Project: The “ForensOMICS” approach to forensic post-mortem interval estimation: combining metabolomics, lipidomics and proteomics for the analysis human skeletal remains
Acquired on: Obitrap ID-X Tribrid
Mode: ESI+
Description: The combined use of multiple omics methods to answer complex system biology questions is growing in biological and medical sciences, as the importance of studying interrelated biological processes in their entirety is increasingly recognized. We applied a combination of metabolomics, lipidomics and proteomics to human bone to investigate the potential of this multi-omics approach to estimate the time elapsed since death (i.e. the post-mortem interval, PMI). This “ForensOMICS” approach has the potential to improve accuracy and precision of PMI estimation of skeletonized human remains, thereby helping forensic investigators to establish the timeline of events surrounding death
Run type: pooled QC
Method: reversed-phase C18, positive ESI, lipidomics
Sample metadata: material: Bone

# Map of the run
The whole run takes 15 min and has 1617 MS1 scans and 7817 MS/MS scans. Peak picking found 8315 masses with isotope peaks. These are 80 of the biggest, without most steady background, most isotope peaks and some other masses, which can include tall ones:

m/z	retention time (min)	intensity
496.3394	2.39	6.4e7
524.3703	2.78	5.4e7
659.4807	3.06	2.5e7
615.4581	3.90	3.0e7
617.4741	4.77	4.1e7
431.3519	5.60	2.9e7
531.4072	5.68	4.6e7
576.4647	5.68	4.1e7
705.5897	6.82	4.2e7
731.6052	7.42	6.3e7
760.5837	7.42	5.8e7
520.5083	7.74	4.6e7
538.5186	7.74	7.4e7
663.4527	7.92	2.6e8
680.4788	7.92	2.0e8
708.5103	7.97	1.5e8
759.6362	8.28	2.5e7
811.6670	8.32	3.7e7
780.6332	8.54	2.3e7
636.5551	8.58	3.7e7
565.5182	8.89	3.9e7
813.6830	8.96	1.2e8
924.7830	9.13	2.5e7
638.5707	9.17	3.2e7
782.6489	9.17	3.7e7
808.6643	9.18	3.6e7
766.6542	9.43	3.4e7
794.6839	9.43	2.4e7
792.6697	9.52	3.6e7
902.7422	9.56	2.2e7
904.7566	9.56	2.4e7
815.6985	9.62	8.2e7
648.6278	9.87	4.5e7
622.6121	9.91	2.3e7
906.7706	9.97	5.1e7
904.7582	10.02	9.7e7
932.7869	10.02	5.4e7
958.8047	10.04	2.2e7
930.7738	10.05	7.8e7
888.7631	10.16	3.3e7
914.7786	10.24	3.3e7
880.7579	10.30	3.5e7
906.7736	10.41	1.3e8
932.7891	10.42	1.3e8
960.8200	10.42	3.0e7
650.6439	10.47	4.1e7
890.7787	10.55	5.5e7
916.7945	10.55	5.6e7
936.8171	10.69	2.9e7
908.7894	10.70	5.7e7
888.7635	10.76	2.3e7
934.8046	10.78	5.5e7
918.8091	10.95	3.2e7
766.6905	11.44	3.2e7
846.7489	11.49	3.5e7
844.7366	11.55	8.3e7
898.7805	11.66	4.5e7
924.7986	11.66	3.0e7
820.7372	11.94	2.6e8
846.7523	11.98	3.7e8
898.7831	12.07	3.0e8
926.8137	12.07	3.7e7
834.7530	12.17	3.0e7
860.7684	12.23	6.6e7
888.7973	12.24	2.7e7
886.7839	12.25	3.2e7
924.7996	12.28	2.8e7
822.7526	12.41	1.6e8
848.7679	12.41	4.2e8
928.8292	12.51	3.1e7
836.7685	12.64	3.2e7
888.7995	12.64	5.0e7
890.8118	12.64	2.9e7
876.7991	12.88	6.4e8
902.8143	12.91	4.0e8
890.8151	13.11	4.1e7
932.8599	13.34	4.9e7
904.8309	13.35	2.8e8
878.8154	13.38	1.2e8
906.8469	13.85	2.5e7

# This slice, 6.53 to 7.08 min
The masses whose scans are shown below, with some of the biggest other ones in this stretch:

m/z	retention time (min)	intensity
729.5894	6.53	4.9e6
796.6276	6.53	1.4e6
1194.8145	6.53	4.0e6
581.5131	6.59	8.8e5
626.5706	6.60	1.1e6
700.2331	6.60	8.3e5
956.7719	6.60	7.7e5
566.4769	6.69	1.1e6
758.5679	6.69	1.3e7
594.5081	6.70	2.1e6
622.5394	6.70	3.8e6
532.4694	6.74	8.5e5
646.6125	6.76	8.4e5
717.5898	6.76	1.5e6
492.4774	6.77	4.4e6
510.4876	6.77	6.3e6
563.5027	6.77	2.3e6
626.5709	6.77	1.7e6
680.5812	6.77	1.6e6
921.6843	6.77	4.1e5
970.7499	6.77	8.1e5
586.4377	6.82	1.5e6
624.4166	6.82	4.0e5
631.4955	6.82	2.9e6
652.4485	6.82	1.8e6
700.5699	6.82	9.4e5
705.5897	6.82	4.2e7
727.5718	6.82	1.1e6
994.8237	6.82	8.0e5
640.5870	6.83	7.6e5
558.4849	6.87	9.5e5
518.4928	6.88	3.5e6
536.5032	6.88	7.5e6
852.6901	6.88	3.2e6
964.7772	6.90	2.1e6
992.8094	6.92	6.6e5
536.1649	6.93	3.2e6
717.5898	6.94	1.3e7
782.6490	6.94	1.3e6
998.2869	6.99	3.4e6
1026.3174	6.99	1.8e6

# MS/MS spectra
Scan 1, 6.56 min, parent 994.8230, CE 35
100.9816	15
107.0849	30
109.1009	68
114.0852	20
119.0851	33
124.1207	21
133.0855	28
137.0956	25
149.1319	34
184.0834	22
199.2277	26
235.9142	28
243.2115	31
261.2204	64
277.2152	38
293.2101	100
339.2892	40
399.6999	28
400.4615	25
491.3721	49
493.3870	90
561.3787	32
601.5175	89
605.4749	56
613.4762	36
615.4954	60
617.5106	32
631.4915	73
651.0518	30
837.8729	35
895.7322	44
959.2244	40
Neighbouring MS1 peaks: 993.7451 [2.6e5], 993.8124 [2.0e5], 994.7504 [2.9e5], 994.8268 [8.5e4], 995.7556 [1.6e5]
Small ions: 149.1319 C11H17+, 137.0956 C9H13O+, 133.0855 C6H13O3+, 119.0851 C9H11+, 109.1009 C8H13+, 107.0849 C8H11+. The spectrum may be mixed.

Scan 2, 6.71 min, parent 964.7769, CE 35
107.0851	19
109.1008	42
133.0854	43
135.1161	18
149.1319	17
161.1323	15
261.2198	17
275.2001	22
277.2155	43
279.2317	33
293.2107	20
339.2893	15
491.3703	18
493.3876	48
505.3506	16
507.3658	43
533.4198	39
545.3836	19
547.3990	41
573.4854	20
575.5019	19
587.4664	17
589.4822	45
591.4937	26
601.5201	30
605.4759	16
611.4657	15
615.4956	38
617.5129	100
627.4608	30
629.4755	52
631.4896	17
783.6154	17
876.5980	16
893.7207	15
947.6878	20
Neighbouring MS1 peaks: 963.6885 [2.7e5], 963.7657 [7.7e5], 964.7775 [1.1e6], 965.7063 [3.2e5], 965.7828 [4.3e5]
Small ions: 161.1323 C12H17+, 149.1319 C11H17+, 135.1161 C10H15+, 133.0854 C6H13O3+, 109.1008 C8H13+, 107.0851 C8H11+.

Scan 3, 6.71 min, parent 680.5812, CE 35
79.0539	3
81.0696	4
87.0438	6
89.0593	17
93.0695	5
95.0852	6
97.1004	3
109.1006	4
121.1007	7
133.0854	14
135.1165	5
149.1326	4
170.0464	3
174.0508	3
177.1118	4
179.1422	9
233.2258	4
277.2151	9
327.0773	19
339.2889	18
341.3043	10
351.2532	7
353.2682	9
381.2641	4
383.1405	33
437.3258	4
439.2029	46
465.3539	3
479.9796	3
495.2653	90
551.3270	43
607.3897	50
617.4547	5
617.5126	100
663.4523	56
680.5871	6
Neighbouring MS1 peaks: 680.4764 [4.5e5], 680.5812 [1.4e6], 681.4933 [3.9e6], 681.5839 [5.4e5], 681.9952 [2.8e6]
Best ion formula, uncertain: C41H78NO6+.

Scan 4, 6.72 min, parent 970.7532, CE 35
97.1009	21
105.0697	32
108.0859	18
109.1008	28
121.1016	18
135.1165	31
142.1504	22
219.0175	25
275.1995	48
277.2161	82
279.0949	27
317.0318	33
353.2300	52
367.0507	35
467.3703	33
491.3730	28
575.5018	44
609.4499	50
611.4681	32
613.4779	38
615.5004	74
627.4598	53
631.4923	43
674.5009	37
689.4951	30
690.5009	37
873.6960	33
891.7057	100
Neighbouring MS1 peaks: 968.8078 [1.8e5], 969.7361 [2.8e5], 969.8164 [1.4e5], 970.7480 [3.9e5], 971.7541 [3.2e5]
Best ion formula, uncertain: C55H104NO12+.

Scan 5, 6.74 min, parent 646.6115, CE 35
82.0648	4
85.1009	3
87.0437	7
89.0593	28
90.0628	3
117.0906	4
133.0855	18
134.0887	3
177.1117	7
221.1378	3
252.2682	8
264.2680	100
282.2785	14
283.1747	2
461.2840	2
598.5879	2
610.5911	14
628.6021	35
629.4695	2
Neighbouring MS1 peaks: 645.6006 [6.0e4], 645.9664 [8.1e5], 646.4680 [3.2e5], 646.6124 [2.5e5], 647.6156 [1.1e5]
Best ion formula, uncertain: C42H80NO3+. This spectrum alone may not be enough to confirm it. (p = 0.60) The spectrum may be mixed.
Peak formulas, by exact mass:
  m/z 628.6021 C42H78NO2+
  m/z 610.5911 C42H76NO+
  m/z 282.2785 C18H36NO+
  m/z 264.2680 C18H34N+
  m/z 252.2682 C17H34N+
  m/z 87.0437 C4H7O2+

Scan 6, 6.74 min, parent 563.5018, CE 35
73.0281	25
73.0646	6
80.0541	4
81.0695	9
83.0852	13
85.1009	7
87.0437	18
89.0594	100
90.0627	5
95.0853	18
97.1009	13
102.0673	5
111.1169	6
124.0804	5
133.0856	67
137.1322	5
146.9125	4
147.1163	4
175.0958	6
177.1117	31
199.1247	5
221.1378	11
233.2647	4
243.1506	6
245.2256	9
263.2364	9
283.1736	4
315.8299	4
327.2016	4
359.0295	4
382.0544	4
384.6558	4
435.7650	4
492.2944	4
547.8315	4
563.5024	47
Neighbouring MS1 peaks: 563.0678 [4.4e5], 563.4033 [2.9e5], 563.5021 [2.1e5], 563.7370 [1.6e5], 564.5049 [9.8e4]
Best ion formula, uncertain: C36H67O4+. (p = 0.82) The spectrum may be mixed.
Peak formulas, by exact mass:
  m/z 563.5024 C36H67O4+ (precursor)
  m/z 263.2364 C18H31O+
  m/z 245.2256 C18H29+
  m/z 175.0958 C8H15O4+
  m/z 147.1163 C11H15+
  m/z 137.1322 C10H17+
  m/z 111.1169 C8H15+
  m/z 97.1009 C7H13+
  m/z 95.0853 C7H11+
  m/z 87.0437 C4H7O2+
  m/z 85.1009 C6H13+
  m/z 83.0852 C6H11+
  m/z 81.0695 C6H9+
  m/z 73.0646 C4H9O+
  m/z 73.0281 C3H5O2+

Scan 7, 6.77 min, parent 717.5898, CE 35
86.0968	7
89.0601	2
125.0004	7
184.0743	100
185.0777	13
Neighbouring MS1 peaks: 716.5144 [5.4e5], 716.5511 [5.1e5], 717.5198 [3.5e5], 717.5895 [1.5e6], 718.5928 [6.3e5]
A weak lead: SM 35:1;O2, C40H82N2O6P, [M]+. (p = 0.53).
Peak formulas, by exact mass:
  m/z 125.0004 C2H6O4P+
  m/z 86.0968 C5H12N+

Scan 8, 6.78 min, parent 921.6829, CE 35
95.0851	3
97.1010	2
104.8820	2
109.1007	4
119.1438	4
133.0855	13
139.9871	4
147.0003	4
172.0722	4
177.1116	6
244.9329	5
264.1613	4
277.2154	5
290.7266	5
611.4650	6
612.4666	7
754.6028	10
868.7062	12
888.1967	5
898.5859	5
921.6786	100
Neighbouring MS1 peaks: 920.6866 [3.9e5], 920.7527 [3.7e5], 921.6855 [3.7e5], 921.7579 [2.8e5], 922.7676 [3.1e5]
Small ions: 133.0855 C6H13O3+, 109.1007 C8H13+, 97.1010 C7H13+, 95.0851 C7H11+.

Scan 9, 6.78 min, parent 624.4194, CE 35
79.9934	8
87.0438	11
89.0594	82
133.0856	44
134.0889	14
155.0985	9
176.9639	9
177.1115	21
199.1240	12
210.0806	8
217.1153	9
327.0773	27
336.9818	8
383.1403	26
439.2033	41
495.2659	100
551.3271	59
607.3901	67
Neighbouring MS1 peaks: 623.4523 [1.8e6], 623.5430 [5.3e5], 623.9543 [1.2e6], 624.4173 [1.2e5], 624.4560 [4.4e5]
Small ions: 133.0856 C6H13O3+, 89.0594 C4H9O2+, 87.0438 C4H7O2+. The spectrum may be mixed.

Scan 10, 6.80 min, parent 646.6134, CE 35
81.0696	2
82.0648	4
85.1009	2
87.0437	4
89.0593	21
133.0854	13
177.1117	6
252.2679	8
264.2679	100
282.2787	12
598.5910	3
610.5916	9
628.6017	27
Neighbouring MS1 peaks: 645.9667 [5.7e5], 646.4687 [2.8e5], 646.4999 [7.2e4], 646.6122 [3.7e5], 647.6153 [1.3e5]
Small ions: 133.0854 C6H13O3+, 89.0593 C4H9O2+. The spectrum may be mixed.

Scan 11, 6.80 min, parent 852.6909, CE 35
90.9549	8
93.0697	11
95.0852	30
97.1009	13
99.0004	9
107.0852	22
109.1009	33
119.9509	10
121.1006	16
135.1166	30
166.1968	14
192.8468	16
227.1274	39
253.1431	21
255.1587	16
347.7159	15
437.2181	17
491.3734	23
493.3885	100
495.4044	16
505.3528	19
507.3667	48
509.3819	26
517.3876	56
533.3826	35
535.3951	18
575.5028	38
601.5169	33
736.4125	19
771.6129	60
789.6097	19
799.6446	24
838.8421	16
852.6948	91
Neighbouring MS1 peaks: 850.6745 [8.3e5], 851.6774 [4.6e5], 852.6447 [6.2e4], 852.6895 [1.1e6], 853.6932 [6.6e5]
Small ions: 135.1166 C10H15+, 121.1006 C9H13+, 109.1009 C8H13+, 107.0852 C8H11+, 97.1009 C7H13+, 95.0852 C7H11+, 93.0697 C7H9+.

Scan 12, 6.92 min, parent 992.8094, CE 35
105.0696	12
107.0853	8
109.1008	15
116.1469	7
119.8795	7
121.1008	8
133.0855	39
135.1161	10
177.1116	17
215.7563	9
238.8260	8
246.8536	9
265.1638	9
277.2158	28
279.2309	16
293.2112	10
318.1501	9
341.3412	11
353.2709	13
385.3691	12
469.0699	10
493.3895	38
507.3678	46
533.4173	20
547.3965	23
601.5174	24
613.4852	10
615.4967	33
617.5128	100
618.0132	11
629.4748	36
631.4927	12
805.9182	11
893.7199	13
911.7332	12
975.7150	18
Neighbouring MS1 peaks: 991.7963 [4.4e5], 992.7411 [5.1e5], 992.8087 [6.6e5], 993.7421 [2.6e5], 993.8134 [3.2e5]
Small ions: 135.1161 C10H15+, 133.0855 C6H13O3+, 121.1008 C9H13+, 109.1008 C8H13+, 107.0853 C8H11+, 105.0696 C8H9+.

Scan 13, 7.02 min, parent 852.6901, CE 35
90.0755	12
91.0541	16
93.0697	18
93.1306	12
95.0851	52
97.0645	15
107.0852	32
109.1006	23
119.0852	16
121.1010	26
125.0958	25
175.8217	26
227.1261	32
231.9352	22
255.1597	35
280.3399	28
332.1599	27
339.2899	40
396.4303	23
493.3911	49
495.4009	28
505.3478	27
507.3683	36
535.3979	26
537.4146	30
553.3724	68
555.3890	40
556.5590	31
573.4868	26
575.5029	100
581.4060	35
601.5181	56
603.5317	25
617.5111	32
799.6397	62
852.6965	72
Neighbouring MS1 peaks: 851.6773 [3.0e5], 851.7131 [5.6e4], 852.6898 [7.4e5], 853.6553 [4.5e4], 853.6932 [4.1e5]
Small ions: 125.0958 C8H13O+, 121.1010 C9H13+, 119.0852 C9H11+, 109.1006 C8H13+, 107.0852 C8H11+, 97.0645 C6H9O+, 95.0851 C7H11+, 93.0697 C7H9+, 91.0541 C7H7+.

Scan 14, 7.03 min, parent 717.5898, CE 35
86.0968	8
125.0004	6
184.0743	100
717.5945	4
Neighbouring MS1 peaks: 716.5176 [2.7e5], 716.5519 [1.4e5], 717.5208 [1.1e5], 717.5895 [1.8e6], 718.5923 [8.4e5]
A weak lead: SM 35:1;O2, C40H82N2O6P, [M]+. (p = 0.54).
Peak formulas, by exact mass:
  m/z 717.5945 C40H82N2O6P+ (precursor)
  m/z 125.0004 C2H6O4P+
  m/z 86.0968 C5H12N+

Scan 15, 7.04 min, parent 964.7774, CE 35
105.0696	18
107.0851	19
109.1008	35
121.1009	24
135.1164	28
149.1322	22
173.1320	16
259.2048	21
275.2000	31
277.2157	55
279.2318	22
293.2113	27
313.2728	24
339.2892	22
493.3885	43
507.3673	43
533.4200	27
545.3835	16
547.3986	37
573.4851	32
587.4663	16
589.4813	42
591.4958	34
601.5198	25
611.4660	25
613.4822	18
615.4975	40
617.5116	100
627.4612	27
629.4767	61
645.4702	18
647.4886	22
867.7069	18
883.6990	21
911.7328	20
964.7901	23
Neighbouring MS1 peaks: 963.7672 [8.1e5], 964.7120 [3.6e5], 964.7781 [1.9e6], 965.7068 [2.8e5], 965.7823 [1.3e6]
Small ions: 173.1320 C13H17+, 149.1322 C11H17+, 135.1164 C10H15+, 121.1009 C9H13+, 109.1008 C8H13+, 107.0851 C8H11+, 105.0696 C8H9+.

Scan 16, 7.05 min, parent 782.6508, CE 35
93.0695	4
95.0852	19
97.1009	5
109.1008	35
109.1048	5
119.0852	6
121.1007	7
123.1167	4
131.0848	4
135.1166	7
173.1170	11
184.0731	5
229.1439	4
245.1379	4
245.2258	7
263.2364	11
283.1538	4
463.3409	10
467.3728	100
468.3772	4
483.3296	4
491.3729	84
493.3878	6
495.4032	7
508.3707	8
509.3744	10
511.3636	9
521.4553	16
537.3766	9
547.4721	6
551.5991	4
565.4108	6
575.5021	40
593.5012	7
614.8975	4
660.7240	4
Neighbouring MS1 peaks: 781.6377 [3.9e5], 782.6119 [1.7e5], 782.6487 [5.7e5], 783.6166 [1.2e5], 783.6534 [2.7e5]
Best ion formula, uncertain: C46H88NO8+.
Peak formulas, by exact mass:
  m/z 575.5021 C37H67O4+
  m/z 547.4721 C35H63O4+
  m/z 521.4553 C33H61O4+
  m/z 495.4032 C30H55O5+
  m/z 493.3878 C30H53O5+
  m/z 467.3728 C28H51O5+
  m/z 283.1538 C15H23O5+
  m/z 263.2364 C18H31O+
  m/z 245.2258 C18H29+
  m/z 245.1379 C12H21O5+
  m/z 173.1170 C9H17O3+
  m/z 135.1166 C10H15+
  m/z 123.1167 C9H15+
  m/z 121.1007 C9H13+
  m/z 119.0852 C9H11+
  m/z 109.1008 C8H13+
  m/z 97.1009 C7H13+
  m/z 95.0852 C7H11+
  m/z 93.0695 C7H9+

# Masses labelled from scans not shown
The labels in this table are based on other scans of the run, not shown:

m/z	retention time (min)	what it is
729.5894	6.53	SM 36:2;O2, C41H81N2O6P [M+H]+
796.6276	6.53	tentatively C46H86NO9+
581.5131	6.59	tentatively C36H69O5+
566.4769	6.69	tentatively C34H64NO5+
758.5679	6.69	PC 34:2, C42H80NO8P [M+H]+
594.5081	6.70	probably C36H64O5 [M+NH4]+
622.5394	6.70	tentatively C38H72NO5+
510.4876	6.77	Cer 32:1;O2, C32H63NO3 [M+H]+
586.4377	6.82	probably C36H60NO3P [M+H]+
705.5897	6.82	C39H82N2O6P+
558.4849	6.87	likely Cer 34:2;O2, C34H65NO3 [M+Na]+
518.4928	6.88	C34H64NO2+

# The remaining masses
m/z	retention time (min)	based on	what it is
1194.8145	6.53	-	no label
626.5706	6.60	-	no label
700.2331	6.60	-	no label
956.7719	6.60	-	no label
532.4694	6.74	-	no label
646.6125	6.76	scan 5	tentatively C42H80NO3+ (the spectrum may be mixed)
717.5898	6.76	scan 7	tentatively SM 35:1;O2, C40H82N2O6P [M]+
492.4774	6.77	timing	probably [M+H-H2O]+ of the molecule that gives 510.4876 (Cer 32:1;O2)
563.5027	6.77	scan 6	tentatively C36H67O4+ (the spectrum may be mixed)
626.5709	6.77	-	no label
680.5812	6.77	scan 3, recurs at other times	tentatively C41H78NO6+ (perhaps background, or a peak's tail)
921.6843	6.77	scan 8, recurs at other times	no label (perhaps background, or a peak's tail)
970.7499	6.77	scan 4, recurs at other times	tentatively C55H104NO12+ (perhaps background, or a peak's tail)
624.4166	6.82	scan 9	no label
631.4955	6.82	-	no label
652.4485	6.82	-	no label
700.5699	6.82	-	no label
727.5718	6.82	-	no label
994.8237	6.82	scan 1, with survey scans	probably an isotope peak of 993.8135
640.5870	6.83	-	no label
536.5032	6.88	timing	probably [M+H]+ of the molecule that gives 558.4849 (likely Cer 34:2;O2)
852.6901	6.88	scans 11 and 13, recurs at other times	no label (perhaps background, or a peak's tail)
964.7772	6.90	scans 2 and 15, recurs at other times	no label (perhaps background, or a peak's tail)
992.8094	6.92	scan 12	no label
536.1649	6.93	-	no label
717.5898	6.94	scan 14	tentatively SM 35:1;O2, C40H82N2O6P [M]+
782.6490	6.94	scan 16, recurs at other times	tentatively C46H88NO8+ (perhaps background, or a peak's tail)
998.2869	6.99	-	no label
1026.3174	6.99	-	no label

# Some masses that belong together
- At 6.77 min, 2 masses probably come from one molecule, Cer 32:1;O2 (C32H63NO3): 510.4876 [M+H]+ and 492.4774 [M+H-H2O]+.
- At 6.87 min, 2 masses probably come from one molecule, likely Cer 34:2;O2 (C34H65NO3): 558.4849 [M+Na]+ and 536.5032 [M+H]+.